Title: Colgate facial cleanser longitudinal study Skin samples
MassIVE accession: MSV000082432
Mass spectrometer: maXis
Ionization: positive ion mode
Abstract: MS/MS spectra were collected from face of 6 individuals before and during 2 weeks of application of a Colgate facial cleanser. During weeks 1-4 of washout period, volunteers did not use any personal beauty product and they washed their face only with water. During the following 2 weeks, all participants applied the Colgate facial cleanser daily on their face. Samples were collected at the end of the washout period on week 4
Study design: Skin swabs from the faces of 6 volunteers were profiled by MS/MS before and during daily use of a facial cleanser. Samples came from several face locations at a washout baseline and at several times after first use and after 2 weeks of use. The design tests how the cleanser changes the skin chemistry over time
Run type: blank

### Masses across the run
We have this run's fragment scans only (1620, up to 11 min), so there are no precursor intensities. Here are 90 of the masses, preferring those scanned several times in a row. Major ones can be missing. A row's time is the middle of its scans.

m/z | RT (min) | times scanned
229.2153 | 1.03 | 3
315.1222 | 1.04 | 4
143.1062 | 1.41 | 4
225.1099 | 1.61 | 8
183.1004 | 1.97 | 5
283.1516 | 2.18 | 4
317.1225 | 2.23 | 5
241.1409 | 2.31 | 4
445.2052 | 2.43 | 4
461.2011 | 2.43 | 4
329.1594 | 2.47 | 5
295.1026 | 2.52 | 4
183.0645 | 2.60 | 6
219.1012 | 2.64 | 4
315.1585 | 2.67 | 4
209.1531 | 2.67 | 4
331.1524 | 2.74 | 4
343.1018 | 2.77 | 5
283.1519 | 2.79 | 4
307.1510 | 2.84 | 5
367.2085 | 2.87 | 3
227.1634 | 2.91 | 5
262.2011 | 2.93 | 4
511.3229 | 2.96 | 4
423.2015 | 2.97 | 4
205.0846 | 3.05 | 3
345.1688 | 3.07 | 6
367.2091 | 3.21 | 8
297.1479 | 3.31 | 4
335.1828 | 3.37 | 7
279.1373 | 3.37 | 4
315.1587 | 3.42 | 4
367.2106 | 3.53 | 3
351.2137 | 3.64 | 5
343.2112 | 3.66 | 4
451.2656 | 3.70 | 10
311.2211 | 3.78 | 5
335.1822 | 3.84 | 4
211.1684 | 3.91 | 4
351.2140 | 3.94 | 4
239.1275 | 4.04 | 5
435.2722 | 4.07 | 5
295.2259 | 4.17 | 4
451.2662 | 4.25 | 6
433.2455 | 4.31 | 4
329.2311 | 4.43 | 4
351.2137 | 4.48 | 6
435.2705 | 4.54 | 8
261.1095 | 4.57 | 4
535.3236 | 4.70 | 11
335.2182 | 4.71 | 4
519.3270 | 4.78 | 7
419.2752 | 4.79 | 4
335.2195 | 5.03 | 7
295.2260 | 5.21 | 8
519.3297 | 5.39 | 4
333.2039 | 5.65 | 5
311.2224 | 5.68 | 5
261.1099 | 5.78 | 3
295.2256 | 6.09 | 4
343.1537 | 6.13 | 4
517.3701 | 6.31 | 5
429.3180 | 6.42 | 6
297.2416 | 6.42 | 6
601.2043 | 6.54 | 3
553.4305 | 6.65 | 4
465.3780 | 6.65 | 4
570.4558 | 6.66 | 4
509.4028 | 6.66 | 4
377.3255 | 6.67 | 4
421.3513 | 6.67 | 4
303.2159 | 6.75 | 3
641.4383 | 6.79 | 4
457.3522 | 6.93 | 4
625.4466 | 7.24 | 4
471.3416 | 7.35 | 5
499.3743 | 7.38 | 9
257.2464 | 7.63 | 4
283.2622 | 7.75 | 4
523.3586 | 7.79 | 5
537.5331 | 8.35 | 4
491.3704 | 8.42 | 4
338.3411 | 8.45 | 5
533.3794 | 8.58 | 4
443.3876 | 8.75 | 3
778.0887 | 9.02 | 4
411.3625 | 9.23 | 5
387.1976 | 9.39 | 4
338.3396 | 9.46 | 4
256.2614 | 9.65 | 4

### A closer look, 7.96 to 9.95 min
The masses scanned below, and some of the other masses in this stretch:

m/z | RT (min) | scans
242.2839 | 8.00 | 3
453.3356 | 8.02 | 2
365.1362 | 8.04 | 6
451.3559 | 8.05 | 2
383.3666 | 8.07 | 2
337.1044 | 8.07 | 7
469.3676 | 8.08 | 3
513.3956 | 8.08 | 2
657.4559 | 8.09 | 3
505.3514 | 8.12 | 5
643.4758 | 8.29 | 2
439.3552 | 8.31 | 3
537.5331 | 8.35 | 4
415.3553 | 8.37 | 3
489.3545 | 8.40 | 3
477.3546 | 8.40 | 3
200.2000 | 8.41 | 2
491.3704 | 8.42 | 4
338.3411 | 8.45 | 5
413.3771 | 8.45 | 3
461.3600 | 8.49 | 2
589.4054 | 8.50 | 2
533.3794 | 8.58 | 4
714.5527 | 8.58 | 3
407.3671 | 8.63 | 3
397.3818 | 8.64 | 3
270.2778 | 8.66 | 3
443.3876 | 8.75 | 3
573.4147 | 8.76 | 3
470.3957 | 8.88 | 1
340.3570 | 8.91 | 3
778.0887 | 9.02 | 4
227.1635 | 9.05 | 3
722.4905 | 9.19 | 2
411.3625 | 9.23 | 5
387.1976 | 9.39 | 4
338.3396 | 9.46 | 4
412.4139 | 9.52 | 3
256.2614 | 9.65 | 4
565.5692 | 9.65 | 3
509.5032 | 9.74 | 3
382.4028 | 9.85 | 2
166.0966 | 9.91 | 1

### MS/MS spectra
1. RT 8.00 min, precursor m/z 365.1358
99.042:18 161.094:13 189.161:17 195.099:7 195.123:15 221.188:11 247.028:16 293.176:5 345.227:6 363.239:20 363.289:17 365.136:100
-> Ion formula probably C20H22NaO5+. A better scan would help confirm this.

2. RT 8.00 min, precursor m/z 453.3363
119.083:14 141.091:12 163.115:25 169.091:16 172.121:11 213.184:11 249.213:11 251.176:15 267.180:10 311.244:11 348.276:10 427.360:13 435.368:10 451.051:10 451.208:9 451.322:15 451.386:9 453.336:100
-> Ion formula probably C30H45O3+. A better scan would help confirm this.

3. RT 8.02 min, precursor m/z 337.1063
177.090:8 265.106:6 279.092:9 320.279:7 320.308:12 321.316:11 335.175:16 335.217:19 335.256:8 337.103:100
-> Ion formula probably C18H18NaO5+. A better scan would help confirm this.

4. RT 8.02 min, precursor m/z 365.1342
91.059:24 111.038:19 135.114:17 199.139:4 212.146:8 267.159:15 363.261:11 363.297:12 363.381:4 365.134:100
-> Ion formula probably C20H22NaO5+. A better scan would help confirm this.

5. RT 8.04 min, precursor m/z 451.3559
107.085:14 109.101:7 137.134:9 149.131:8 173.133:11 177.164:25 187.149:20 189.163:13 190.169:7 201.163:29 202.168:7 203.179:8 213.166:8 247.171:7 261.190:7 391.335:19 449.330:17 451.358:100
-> Composition C31H47O2+; not identified further. (p = 0.91).
Peak formulas, by exact mass:
  m/z 107.085 C8H11+
  m/z 109.101 C8H13+
  m/z 149.131 C11H17+
  m/z 173.133 C13H17+
  m/z 177.164 C13H21+
  m/z 187.149 C14H19+
  m/z 189.163 C14H21+
  m/z 201.163 C15H21+
  m/z 203.179 C15H23+
  m/z 247.171 C16H23O2+
  m/z 391.335 C29H43+ loss of C2H4O2
  m/z 451.358 C31H47O2+ precursor

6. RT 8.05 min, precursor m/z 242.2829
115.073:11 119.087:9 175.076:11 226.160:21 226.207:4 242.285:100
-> Ion formula probably C16H36N+.

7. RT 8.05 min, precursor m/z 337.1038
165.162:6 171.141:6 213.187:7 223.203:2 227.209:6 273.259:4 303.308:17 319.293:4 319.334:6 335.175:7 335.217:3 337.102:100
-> Ion formula probably C18H18NaO5+. A better scan would help confirm this.

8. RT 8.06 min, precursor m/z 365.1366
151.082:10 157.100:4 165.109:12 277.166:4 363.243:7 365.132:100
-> Ion formula probably C20H22NaO5+. A better scan would help confirm this.

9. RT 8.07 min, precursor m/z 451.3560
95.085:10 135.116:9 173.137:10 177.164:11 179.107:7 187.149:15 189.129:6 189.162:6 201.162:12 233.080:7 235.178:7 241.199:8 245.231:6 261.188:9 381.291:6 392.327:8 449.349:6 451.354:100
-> Ion formula probably C31H47O2+.

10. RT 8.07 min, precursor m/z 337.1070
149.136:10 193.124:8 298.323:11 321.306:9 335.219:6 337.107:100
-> Ion formula probably C18H18NaO5+. A better scan would help confirm this.

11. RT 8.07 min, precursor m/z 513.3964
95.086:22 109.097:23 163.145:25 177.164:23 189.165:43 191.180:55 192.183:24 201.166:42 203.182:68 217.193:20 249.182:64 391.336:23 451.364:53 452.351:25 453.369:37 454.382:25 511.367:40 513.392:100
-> Composition C33H53O4+; not identified further. A better scan would help confirm this. Much of the strong signal is not assigned to this ion.

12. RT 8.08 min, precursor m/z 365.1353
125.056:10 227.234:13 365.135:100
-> Ion formula probably C20H22NaO5+. A better scan would help confirm this.

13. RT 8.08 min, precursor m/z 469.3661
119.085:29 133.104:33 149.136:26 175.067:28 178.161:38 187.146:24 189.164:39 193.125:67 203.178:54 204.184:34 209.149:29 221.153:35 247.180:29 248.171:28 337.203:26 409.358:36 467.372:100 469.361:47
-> Ion formula probably C31H49O3+. Much of the strong signal is not assigned to this ion.

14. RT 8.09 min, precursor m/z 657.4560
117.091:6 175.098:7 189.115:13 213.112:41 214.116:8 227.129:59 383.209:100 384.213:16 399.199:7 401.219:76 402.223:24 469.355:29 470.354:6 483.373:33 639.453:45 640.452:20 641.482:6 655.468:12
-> Ion formula probably C36H65O10+.
Peak formulas, by exact mass:
  m/z 117.091 C6H13O2+
  m/z 175.098 C8H15O4+
  m/z 213.112 C11H17O4+
  m/z 227.129 C12H19O4+
  m/z 383.209 C20H31O7+
  m/z 399.199 C20H31O8+
  m/z 401.219 C20H33O8+
  m/z 469.355 C27H49O6+

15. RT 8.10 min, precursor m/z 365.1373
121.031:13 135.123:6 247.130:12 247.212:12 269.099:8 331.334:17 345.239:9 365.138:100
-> Ion formula probably C20H22NaO5+. A better scan would help confirm this.

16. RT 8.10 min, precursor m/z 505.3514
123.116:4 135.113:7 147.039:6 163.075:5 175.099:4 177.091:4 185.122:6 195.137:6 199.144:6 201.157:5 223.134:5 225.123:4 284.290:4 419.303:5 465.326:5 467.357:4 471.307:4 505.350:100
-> Ion formula probably C30H49O6+. A better scan would help confirm this.

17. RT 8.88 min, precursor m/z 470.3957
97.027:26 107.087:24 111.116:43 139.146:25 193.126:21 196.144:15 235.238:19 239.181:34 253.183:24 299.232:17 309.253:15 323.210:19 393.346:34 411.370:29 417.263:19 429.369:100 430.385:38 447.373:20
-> By mass alone: 111.116 C8H15+, 107.087 C8H11+.

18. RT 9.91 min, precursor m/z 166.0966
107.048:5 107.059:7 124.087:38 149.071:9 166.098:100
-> Likely formula C8H11N3O ([M+H]+, ion C8H12N3O+). (p = 0.97).
Chance of each structure for C8H11N3O [M+H]+:
  0.10 CC(=O)Nc1nc(N)ccc1C (in silico)
  0.04 CC(=O)Nc1ccc(C)c(N)n1 (in silico)
  0.04 CC(=O)Nc1cc(C)cc(N)n1 (in silico)
  0.82 not listed
Peak formulas, by exact mass:
  m/z 107.048 C7H7O+ loss of CH5N3
  m/z 107.059 C6H7N2+ loss of C2H5NO
  m/z 124.087 C6H10N3+ loss of C2H2O
  m/z 149.071 C8H9N2O+ loss of NH3
  m/z 166.098 C8H12N3O+ precursor

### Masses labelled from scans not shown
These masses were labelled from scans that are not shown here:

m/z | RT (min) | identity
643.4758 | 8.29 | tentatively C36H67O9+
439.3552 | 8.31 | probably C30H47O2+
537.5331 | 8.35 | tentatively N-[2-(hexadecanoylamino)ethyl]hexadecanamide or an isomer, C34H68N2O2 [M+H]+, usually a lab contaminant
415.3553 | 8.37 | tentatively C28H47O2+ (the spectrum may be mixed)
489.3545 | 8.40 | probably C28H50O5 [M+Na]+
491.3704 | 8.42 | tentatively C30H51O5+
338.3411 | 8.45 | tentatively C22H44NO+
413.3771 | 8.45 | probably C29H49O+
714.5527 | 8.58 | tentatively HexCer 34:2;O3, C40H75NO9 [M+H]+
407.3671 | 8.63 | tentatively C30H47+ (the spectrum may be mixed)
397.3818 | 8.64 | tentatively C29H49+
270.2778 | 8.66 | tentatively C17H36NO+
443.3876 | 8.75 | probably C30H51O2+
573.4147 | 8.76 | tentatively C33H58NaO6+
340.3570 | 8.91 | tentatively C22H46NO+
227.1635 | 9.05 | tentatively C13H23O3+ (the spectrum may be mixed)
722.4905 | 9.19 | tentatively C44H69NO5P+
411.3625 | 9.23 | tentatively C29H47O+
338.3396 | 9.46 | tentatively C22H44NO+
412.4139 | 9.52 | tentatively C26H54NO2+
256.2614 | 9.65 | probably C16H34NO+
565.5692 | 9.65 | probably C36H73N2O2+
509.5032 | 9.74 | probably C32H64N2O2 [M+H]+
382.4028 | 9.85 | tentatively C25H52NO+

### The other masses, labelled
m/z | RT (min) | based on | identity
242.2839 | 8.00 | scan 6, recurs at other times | tentatively C16H36N+ (perhaps background, or a peak's tail)
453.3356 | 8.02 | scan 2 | tentatively C30H45O3+
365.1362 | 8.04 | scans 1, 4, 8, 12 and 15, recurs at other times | tentatively C20H22NaO5+ (perhaps background, or a peak's tail)
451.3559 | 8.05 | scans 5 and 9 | C31H47O2+
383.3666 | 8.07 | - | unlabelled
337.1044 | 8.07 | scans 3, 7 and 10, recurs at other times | tentatively C18H18NaO5+ (perhaps background, or a peak's tail)
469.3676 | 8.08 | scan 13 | tentatively C31H49O3+ (the spectrum may be mixed)
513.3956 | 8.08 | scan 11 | probably C33H53O4+ (the spectrum may be mixed)
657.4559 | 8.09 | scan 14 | tentatively C36H65O10+
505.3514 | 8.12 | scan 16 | tentatively C30H49O6+
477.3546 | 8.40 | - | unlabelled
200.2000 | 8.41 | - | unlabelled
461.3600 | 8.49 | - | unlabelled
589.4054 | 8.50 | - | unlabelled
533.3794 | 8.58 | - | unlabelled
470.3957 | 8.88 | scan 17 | unlabelled
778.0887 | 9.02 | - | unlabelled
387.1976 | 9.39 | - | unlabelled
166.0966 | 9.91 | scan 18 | probably C8H11N3O [M+H]+